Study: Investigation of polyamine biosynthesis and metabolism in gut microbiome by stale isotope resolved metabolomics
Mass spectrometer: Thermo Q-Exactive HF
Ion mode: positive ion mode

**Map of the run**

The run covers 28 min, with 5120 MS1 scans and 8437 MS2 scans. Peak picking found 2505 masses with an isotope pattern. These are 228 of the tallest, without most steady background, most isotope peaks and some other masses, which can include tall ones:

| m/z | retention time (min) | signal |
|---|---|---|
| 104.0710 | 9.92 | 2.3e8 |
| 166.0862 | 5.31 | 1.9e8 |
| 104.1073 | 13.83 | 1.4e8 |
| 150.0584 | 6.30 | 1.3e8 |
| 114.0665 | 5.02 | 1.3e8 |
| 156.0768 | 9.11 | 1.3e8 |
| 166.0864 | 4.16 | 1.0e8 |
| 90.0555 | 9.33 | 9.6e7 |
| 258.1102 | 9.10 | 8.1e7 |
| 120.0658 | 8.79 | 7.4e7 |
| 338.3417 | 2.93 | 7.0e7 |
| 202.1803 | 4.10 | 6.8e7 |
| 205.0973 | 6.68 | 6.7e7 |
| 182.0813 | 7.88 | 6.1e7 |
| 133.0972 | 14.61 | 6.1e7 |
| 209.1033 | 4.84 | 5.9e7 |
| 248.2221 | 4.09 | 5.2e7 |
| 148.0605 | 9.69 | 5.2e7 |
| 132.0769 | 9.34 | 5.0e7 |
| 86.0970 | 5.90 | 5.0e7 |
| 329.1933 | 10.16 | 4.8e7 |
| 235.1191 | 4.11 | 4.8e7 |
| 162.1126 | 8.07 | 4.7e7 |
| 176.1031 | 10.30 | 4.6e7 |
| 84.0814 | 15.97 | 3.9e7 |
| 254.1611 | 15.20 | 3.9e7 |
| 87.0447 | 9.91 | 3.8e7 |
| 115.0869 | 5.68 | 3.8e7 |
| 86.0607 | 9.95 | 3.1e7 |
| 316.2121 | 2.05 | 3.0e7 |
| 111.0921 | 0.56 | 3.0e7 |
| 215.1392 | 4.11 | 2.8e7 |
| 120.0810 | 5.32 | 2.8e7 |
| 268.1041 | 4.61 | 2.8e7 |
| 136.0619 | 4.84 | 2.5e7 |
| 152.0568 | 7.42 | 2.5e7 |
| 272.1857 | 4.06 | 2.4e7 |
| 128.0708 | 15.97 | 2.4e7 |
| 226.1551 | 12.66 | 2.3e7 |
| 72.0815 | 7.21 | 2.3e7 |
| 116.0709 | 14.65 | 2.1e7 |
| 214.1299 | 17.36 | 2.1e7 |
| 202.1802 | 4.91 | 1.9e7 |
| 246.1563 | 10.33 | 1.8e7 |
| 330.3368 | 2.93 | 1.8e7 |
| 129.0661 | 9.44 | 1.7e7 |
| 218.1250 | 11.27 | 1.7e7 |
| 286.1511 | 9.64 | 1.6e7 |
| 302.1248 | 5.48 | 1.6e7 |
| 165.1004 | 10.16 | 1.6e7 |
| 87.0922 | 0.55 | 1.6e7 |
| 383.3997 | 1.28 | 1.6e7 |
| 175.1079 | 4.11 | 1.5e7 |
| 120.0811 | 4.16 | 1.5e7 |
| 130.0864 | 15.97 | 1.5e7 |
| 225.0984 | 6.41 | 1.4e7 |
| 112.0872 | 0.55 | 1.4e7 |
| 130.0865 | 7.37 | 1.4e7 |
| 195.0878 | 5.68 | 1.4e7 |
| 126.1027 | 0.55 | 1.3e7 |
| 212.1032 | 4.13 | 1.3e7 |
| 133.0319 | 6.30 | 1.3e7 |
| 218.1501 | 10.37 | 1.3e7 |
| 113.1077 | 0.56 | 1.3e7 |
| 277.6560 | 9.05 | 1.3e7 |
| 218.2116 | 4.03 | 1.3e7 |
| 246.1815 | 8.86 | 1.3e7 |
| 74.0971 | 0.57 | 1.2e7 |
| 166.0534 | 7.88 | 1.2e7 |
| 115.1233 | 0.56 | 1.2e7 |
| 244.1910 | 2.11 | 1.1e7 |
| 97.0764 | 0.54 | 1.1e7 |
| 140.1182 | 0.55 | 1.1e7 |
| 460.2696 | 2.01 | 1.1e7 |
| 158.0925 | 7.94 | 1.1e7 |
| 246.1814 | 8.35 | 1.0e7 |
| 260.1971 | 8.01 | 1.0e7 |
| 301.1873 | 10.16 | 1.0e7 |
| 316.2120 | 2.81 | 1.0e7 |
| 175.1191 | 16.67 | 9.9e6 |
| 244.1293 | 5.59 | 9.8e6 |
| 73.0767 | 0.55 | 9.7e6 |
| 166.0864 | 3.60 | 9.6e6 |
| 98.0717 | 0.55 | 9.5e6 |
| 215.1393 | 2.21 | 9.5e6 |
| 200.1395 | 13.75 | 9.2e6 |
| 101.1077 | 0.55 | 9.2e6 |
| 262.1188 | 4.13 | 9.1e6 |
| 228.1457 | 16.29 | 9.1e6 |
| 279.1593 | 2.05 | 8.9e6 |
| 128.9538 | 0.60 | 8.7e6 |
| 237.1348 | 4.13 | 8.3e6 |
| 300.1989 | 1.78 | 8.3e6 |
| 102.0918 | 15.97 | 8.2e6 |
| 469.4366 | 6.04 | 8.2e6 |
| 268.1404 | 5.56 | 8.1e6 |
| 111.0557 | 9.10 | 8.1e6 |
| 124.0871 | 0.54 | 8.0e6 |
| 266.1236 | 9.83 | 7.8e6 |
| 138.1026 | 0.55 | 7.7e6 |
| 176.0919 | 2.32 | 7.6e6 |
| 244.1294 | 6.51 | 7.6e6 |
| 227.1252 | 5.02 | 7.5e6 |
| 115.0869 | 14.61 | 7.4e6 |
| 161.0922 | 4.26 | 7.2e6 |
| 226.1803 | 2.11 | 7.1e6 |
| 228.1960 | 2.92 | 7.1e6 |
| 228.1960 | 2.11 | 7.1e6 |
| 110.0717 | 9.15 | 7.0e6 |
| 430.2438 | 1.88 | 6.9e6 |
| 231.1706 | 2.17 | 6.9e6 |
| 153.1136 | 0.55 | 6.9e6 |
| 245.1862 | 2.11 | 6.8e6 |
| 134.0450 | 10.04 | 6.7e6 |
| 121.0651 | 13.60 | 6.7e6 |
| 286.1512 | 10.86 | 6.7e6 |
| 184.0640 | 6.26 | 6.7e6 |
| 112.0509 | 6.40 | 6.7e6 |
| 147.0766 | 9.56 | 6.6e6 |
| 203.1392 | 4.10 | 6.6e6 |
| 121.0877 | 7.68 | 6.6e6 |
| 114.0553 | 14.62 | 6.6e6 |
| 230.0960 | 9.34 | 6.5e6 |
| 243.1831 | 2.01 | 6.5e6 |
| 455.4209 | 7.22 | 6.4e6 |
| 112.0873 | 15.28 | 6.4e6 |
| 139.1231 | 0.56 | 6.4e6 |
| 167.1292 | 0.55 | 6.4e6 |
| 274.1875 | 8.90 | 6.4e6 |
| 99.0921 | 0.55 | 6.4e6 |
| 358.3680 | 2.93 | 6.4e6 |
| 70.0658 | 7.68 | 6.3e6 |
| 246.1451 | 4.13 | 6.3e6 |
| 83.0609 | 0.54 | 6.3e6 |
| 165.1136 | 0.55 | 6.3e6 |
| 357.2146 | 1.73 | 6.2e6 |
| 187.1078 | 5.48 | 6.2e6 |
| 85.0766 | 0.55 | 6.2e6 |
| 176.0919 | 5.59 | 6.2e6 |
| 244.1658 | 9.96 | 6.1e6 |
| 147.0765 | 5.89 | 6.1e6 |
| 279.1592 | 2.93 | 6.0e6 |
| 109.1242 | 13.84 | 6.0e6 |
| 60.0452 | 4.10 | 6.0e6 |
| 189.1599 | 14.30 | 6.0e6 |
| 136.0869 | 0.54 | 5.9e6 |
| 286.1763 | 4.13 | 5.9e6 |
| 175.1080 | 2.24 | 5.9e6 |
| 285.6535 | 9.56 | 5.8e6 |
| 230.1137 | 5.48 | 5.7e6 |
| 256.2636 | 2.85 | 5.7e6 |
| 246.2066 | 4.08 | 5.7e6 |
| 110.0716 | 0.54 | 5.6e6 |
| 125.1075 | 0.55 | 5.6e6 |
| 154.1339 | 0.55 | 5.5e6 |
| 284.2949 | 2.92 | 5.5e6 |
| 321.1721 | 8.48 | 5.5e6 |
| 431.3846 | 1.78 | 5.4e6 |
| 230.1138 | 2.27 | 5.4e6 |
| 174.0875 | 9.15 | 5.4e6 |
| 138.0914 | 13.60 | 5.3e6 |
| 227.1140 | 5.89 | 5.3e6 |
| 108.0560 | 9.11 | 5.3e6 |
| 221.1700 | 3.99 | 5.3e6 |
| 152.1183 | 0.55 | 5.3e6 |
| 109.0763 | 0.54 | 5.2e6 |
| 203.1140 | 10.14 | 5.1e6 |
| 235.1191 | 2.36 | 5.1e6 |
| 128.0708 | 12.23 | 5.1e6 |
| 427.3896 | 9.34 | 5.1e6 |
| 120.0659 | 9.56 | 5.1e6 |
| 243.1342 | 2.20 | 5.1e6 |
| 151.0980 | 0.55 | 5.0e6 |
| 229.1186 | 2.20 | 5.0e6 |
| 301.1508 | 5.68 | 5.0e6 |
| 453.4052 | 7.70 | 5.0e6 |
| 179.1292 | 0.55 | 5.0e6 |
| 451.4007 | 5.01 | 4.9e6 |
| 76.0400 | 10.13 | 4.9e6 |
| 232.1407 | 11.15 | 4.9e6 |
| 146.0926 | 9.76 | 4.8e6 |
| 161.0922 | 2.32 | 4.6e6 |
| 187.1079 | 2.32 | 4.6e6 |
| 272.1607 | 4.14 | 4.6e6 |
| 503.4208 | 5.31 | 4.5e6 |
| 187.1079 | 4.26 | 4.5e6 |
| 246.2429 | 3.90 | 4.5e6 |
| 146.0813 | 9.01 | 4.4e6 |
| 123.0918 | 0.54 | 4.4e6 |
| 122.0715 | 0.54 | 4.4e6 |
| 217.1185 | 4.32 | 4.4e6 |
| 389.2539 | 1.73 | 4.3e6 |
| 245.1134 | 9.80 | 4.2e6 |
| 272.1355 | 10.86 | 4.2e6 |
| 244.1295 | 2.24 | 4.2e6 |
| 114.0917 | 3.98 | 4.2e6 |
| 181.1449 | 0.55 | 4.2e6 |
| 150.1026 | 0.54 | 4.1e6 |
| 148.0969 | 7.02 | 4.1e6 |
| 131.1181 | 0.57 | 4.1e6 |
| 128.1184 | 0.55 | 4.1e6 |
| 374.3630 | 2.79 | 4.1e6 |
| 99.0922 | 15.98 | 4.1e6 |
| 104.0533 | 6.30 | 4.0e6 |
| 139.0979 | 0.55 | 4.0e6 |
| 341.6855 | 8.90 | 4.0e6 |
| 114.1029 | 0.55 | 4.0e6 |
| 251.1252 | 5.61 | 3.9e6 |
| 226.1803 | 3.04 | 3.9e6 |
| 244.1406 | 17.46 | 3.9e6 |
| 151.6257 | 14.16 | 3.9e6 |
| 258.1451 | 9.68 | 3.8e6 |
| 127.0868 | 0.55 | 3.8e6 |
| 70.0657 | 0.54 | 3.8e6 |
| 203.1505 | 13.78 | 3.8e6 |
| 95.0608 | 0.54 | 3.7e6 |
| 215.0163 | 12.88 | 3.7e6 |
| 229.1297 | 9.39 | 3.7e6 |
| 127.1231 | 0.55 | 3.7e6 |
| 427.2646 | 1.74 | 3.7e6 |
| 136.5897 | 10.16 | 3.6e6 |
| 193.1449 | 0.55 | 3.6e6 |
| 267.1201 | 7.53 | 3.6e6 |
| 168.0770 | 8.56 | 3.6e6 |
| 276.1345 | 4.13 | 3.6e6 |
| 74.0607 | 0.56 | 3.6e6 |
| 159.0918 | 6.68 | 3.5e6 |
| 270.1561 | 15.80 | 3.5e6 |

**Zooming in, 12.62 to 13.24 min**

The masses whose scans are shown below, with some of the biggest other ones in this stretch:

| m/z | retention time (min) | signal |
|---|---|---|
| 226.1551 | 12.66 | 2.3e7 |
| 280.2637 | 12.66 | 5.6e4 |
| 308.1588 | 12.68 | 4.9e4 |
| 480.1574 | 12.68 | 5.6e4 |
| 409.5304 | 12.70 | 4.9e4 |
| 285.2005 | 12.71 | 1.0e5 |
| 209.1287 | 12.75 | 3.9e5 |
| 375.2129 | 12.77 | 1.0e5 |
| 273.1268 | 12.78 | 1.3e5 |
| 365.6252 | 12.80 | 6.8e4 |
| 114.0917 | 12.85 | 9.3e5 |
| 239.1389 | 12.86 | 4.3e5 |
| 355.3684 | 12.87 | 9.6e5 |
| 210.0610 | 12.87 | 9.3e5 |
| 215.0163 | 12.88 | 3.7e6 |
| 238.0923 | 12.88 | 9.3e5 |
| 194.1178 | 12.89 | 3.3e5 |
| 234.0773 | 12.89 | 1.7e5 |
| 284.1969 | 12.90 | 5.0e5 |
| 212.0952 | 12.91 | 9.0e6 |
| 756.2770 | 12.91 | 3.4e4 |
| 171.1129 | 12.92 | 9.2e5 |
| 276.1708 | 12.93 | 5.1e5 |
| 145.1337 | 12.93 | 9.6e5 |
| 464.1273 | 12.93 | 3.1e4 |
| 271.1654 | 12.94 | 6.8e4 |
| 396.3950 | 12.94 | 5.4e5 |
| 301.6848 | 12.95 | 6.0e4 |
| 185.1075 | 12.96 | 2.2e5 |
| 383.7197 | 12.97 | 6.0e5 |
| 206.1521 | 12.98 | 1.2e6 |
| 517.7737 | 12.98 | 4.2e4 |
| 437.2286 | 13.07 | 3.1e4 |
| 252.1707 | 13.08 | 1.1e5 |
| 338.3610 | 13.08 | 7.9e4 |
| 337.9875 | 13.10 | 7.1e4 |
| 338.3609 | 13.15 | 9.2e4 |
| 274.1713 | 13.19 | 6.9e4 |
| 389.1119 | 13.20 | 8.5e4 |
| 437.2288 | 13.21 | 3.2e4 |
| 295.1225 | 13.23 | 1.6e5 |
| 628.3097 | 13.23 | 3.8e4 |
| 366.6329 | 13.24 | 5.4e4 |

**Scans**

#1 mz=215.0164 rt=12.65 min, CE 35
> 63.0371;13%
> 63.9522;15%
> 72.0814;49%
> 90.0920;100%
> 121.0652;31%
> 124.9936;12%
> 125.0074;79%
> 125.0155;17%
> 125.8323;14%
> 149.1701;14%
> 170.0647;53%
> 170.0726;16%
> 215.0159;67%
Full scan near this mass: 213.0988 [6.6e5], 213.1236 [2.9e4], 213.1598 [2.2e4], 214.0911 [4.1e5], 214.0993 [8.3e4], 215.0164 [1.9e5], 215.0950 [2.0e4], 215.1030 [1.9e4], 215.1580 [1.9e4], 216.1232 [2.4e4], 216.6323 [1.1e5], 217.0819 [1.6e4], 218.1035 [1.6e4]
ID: Composition C6H8NaO7+; not identified further. This ion alone may not settle the call.

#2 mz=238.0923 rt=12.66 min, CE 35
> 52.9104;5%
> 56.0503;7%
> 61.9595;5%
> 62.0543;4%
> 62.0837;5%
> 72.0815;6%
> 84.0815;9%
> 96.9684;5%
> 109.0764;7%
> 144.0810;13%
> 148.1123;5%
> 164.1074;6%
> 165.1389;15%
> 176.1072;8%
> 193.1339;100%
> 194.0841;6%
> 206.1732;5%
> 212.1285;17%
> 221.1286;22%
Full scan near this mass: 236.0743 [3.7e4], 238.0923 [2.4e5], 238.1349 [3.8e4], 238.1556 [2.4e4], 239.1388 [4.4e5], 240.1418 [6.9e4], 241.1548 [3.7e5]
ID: Fragments with one fitting formula: 109.0764 C6H9N2+, 84.0815 C5H10N+, 72.0815 C4H10N+.

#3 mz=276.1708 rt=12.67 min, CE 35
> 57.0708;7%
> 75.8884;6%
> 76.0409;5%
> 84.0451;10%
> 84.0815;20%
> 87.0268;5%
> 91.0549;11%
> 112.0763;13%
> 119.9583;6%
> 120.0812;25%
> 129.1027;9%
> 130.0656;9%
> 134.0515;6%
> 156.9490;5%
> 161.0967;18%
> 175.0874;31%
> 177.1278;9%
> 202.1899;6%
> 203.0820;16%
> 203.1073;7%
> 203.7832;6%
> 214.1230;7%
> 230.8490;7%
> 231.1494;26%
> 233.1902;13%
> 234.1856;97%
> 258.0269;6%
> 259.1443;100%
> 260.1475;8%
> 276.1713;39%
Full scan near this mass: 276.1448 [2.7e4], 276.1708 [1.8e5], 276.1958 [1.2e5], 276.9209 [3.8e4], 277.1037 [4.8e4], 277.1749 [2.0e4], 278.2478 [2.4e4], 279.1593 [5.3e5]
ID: Composition C15H22N3O2+; not identified further. Estimated probability 0.98. Class: Carboxylic acids and derivatives.
Peak formulas, by exact mass:
- 57.0708 = C4H9+
- 84.0451 = C4H6NO+
- 84.0815 = C5H10N+
- 91.0549 = C7H7+
- 112.0763 = C6H10NO+
- 120.0812 = C8H10N+
- 129.1027 = C6H13N2O+
- 130.0656 = C9H8N+
- 161.0967 = C11H13O+
- 175.0874 = C10H11N2O+
- 177.1278 = C12H17O+ loss of C3H5N3O
- 203.0820 = C11H11N2O2+ loss of C4H11N
- 203.1073 = C13H15O2+ loss of C2H7N3
- 214.1230 = C14H16NO+ loss of CH6N2O
- 231.1494 = C14H19N2O+ loss of CH3NO
- 259.1443 = C15H19N2O2+ loss of NH3
- 276.1713 = precursor

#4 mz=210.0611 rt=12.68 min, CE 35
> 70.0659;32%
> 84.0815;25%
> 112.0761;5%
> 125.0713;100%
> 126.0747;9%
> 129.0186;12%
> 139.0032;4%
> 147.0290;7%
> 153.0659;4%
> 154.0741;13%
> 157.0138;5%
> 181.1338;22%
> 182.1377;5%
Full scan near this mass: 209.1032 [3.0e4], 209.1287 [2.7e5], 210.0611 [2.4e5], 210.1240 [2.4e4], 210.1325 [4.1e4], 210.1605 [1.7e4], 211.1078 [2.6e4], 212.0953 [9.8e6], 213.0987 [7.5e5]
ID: Composition C6H12NO7+; not identified further. A better scan would help confirm this.

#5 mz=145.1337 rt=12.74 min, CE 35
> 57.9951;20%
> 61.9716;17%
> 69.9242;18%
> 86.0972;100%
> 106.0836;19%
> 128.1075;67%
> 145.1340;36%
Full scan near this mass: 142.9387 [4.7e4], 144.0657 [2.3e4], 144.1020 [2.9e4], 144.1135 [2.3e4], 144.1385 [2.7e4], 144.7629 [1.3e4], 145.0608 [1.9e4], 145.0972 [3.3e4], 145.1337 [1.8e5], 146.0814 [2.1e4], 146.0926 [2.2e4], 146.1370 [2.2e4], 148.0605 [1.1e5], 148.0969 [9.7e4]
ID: Composition C7H17N2O+; not identified further. Estimated probability 0.98.
Peak formulas, by exact mass:
- 86.0972 = C5H12N+ loss of C2H5NO
- 128.1075 = C7H14NO+ loss of NH3
- 145.1340 = precursor

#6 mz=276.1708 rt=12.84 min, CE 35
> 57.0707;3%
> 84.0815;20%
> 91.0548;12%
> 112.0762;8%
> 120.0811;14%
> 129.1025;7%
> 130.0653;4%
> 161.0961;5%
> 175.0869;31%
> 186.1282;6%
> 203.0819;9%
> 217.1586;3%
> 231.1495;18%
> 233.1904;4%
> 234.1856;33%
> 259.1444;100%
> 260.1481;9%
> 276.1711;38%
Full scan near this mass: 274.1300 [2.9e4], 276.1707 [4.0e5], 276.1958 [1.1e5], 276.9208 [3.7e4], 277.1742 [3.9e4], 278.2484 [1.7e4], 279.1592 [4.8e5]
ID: Composition C15H22N3O2+; not identified further. Estimated probability 0.98. Class: Carboxylic acids and derivatives.
Peak formulas, by exact mass:
- 84.0815 = C5H10N+
- 91.0548 = C7H7+
- 112.0762 = C6H10NO+
- 120.0811 = C8H10N+
- 129.1025 = C6H13N2O+
- 130.0653 = C9H8N+
- 161.0961 = C11H13O+
- 175.0869 = C10H11N2O+
- 186.1282 = C13H16N+ loss of C2H6N2O2
- 203.0819 = C11H11N2O2+ loss of C4H11N
- 231.1495 = C14H19N2O+ loss of CH3NO
- 259.1444 = C15H19N2O2+ loss of NH3
- 276.1711 = precursor

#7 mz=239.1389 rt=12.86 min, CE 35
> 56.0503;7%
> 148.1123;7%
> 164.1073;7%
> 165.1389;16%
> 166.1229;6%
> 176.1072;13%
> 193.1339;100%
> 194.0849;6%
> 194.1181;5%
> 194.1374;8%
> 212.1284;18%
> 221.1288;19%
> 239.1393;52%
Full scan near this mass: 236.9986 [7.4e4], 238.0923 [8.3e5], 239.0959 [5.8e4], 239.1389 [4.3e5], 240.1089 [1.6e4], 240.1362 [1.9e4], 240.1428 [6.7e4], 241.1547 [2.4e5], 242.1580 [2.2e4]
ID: Composition C12H19N2O3+; not identified further. Estimated probability 0.98. Class: Carboxylic acids and derivatives.
Peak formulas, by exact mass:
- 56.0503 = C3H6N+
- 148.1123 = C10H14N+ loss of C2H5NO3
- 164.1073 = C10H14NO+ loss of C2H5NO2
- 165.1389 = C10H17N2+ loss of C2H2O3
- 166.1229 = C10H16NO+ loss of C2H3NO2
- 176.1072 = C11H14NO+ loss of CH5NO2
- 193.1339 = C11H17N2O+ loss of CH2O2
- 194.1181 = C11H16NO2+ loss of CH3NO
- 212.1284 = C11H18NO3+ loss of HCN
- 221.1288 = C12H17N2O2+ loss of H2O
- 239.1393 = precursor

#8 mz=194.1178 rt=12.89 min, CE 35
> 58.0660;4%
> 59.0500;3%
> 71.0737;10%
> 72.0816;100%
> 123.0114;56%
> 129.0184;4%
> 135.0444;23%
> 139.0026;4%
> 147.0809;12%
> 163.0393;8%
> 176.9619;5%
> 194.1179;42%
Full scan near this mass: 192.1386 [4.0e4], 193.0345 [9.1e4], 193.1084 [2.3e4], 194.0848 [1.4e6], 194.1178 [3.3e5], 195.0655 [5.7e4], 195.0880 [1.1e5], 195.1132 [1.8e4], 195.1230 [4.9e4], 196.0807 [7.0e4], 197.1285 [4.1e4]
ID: Composition C11H16NO2+; not identified further. Estimated probability 1.00.
Peak formulas, by exact mass:
- 58.0660 = C3H8N+
- 72.0816 = C4H10N+
- 135.0444 = C8H7O2+ loss of C3H9N
- 147.0809 = C10H11O+ loss of CH5NO
- 194.1179 = precursor

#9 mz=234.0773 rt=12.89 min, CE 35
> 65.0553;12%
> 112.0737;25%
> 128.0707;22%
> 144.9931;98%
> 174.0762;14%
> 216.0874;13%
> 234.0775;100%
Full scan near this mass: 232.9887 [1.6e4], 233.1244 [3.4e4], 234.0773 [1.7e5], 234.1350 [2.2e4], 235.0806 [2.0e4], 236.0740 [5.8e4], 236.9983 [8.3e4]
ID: Likely formula C7H17NO4S ([M+Na]+, ion C7H17NNaO4S+). Estimated probability 0.95. Class: Organic sulfonic acids and derivatives.
Peak formulas, by exact mass:
- 112.0737 = C4H11NNaO+
- 128.0707 = C6H10NO2+
- 144.9931 = C3H6NaO3S+ loss of C4H11NO
- 234.0775 = precursor
Chance of each structure for C7H17NO4S [M+Na]+:
- C[N+](C)(CCO)CCCS(=O)(=O)[O-], p=32%
- something else, p=68%

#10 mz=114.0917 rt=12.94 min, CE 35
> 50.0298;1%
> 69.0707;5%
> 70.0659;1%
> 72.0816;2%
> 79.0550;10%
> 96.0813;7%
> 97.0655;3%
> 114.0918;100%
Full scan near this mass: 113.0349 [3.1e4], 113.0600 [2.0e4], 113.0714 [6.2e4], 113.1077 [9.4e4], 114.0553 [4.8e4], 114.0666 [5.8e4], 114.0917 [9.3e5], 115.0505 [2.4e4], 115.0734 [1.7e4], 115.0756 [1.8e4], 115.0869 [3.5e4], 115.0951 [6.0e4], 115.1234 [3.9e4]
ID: Composition C6H12NO+; not identified further. Estimated probability 1.00.
Peak formulas, by exact mass:
- 69.0707 = C5H9+ loss of CH3NO
- 70.0659 = C4H8N+ loss of C2H4O
- 72.0816 = C4H10N+ loss of C2H2O
- 79.0550 = C6H7+ loss of H2O + NH3
- 96.0813 = C6H10N+ loss of H2O
- 97.0655 = C6H9O+ loss of NH3
- 114.0918 = precursor

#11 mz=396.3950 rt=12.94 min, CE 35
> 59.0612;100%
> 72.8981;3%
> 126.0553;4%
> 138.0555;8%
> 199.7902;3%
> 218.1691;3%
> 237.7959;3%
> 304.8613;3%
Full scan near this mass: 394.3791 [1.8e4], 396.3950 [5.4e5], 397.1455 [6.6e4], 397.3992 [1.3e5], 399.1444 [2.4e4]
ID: Composition C24H50N3O+; not identified further. This ion alone may not settle the call. Estimated probability 0.93.
Peak formulas, by exact mass:
- 59.0612 = C2H7N2+

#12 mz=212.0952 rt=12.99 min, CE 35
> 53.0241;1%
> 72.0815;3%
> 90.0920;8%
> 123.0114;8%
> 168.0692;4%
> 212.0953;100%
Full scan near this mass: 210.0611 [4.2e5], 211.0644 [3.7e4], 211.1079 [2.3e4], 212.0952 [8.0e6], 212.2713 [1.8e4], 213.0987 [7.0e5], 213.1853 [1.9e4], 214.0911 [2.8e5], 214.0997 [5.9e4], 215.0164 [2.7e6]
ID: Composition C7H18NO4S+; not identified further. Estimated probability 1.00. Class: Organic sulfonic acids and derivatives.
Peak formulas, by exact mass:
- 72.0815 = C4H10N+
- 90.0920 = C4H12NO+
- 123.0114 = C3H7O3S+ loss of C4H11NO
- 168.0692 = C5H14NO3S+ loss of C2H4O
- 212.0953 = precursor

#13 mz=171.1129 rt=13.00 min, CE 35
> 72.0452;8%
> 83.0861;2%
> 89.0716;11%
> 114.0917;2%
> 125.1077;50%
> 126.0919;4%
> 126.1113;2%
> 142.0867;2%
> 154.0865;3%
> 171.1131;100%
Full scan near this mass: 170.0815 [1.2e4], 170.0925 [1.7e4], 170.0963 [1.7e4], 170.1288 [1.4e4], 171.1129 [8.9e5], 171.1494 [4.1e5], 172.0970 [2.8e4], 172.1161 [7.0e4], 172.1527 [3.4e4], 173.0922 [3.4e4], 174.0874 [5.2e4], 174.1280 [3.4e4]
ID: Composition C8H15N2O2+; not identified further. Estimated probability 0.99.
Peak formulas, by exact mass:
- 72.0452 = C3H6NO+ loss of C5H9NO
- 83.0861 = C6H11+ loss of C2H4N2O2
- 89.0716 = C3H9N2O+ loss of C5H6O
- 114.0917 = C6H12NO+ loss of C2H3NO
- 125.1077 = C7H13N2+ loss of CH2O2
- 126.0919 = C7H12NO+ loss of CH3NO
- 154.0865 = C8H12NO2+ loss of NH3
- 171.1131 = precursor

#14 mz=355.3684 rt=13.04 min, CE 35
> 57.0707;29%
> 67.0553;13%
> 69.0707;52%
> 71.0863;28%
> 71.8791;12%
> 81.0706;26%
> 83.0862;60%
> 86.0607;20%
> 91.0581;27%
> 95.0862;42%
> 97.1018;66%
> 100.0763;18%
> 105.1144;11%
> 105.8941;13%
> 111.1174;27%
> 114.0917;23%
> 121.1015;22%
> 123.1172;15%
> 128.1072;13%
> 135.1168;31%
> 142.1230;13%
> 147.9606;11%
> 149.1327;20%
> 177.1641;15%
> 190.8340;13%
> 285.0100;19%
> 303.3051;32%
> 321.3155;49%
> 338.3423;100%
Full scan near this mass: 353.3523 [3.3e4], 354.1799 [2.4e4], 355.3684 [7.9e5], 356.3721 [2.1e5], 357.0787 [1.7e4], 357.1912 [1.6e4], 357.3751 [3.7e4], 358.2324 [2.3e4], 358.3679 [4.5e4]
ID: Likely formula C22H43NO ([M+NH4]+, ion C22H47N2O+). Estimated probability 0.81.
Peak formulas, by exact mass:
- 57.0707 = C4H9+
- 67.0553 = C5H7+
- 69.0707 = C5H9+
- 71.0863 = C5H11+
- 81.0706 = C6H9+
- 83.0862 = C6H11+
- 86.0607 = C4H8NO+
- 95.0862 = C7H11+
- 97.1018 = C7H13+
- 100.0763 = C5H10NO+
- 111.1174 = C8H15+
- 114.0917 = C6H12NO+
- 121.1015 = C9H13+
- 123.1172 = C9H15+
- 128.1072 = C7H14NO+
- 135.1168 = C10H15+
- 142.1230 = C8H16NO+
- 149.1327 = C11H17+
- 177.1641 = C13H21+
- 338.3423 = C22H44NO+ loss of NH3

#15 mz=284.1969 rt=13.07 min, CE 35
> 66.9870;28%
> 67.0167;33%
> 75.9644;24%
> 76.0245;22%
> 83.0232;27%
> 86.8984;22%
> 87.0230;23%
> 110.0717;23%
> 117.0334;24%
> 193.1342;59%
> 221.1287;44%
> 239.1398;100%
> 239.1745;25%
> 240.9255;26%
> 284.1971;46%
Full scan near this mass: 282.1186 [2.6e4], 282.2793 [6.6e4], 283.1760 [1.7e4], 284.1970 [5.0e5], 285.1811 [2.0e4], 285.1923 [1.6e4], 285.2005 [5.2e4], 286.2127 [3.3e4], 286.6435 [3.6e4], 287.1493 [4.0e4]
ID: Candidate ion formulas, none certain: C14H26N3O3+, score 0.69. The first would be C14H25N3O3 as [M+H]+. Assuming C14H26N3O3+: peaks explained: 239.1398 C12H19N2O3+, 221.1287 C12H17N2O2+, 193.1342 C11H17N2O+, 117.0334 C8H5O+, 110.0717 C5H8N3+. Losses from the precursor: C2H7N to 239.1398, C3H9NO2 to 193.1342.

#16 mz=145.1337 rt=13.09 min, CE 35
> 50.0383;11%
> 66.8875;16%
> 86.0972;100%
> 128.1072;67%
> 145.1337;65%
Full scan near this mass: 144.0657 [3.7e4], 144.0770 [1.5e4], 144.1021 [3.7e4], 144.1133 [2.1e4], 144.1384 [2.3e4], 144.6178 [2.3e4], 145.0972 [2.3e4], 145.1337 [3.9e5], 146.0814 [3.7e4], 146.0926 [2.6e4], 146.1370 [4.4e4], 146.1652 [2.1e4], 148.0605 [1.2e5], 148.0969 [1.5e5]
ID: Likely formula C7H16N2O ([M+H]+, ion C7H17N2O+). Estimated probability 0.80.
Peak formulas, by exact mass:
- 86.0972 = C5H12N+ loss of C2H5NO
- 128.1072 = C7H14NO+ loss of NH3
- 145.1337 = precursor

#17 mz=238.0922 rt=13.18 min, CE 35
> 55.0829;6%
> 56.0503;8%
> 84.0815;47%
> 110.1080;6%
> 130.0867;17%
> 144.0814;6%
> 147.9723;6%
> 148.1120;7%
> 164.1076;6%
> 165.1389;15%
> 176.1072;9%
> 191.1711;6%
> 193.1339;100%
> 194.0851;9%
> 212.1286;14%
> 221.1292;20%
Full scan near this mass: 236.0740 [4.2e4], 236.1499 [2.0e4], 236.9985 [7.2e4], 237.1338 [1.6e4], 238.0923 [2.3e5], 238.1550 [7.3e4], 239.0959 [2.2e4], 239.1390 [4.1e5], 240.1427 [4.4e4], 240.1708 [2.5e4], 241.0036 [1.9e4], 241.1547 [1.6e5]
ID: Fragments with one fitting formula: 164.1076 C10H14NO+, 144.0814 C10H10N+, 130.0867 C6H12NO2+, 84.0815 C5H10N+. Commonly read as 84.0815 (lysine or pipecolate immonium), though other structures fit.

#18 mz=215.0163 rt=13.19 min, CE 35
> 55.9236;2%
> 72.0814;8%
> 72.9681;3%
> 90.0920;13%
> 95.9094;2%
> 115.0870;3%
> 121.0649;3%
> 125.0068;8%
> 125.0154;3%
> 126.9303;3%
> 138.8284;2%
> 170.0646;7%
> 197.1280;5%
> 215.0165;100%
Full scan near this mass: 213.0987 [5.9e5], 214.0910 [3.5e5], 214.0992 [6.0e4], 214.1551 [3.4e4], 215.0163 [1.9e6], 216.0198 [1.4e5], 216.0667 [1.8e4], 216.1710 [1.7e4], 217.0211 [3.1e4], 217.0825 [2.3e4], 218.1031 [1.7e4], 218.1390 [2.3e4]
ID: Composition C6H8NaO7+; not identified further. This ion alone may not settle the call.

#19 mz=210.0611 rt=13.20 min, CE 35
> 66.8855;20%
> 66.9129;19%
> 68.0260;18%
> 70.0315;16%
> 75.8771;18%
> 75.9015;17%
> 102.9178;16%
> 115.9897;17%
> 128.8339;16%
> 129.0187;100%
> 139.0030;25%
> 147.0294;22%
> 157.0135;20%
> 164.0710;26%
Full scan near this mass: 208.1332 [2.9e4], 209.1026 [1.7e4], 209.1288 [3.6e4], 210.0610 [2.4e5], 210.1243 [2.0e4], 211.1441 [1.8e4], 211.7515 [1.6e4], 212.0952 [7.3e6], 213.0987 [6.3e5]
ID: Tentatively Citric acid, O=C(O)CC(O)(CC(=O)O)C(=O)O or a related isomer (C6H8O7, [M+NH4]+). Estimated probability 0.63.
Peak formulas, by exact mass:
- 129.0187 = C5H5O4+
- 147.0294 = C5H7O5+ loss of CH5NO2
- 157.0135 = C6H5O5+ loss of 2 H2O + NH3
Chance of each structure for C6H8O7 [M+NH4]+:
- Citric acid, O=C(O)CC(O)(CC(=O)O)C(=O)O, p=43%
- something else, p=57%

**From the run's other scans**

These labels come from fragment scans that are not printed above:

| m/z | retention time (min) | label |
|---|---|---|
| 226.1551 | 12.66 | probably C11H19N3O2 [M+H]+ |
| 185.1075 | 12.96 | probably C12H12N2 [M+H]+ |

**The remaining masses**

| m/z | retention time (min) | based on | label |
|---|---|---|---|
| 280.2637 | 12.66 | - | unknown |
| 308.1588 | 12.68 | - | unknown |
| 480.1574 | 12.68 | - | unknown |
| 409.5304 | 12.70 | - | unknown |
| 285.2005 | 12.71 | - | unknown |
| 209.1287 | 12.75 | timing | probably [M+H-NH3]+ of the molecule that gives 226.1551 (C11H19N3O2) |
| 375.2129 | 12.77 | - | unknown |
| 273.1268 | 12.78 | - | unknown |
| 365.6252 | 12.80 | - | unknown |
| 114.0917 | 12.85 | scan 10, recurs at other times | C6H12NO+ (perhaps background, or a peak's tail) |
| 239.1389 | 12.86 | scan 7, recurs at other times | C12H19N2O3+ (perhaps background, or a peak's tail) |
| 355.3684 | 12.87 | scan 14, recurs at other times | probably C22H43NO [M+NH4]+ (perhaps background, or a peak's tail) |
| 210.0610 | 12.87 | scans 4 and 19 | tentatively Citric acid or an isomer, C6H8O7 [M+NH4]+ |
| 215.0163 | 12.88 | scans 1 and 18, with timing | probably [M+Na]+ of the molecule that gives 210.0610 (tentatively Citric acid or an isomer) |
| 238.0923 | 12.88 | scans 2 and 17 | unknown |
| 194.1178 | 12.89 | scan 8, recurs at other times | C11H16NO2+ (perhaps background, or a peak's tail) |
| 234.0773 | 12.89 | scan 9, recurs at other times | probably C7H17NO4S [M+Na]+ (perhaps background, or a peak's tail) |
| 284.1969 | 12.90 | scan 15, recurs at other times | unknown (perhaps background, or a peak's tail) |
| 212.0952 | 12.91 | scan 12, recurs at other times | C7H18NO4S+ (perhaps background, or a peak's tail) |
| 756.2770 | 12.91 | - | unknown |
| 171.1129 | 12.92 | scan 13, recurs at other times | C8H15N2O2+ (perhaps background, or a peak's tail) |
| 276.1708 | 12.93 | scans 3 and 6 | C15H22N3O2+ |
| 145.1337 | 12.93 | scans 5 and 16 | probably C7H16N2O [M+H]+ |
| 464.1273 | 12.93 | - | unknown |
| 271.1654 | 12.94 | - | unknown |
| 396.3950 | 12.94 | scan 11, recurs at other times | probably C24H50N3O+ (perhaps background, or a peak's tail) |
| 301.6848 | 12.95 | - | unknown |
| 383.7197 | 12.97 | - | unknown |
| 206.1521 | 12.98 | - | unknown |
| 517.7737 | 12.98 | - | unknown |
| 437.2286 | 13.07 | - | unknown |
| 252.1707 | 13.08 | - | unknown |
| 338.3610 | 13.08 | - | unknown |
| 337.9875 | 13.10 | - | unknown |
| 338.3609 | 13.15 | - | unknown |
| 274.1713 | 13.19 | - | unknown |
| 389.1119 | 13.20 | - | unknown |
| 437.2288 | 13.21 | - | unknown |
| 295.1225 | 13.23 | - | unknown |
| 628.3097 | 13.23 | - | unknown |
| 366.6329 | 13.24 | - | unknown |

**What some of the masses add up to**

- At 12.66 min, 2 masses probably come from one molecule, C11H19N3O2: 226.1551 [M+H]+ and 209.1287 [M+H-NH3]+.
- At 12.87 min, 2 masses probably come from one molecule, tentatively Citric acid or an isomer (C6H8O7): 210.0610 [M+NH4]+ and 215.0163 [M+Na]+.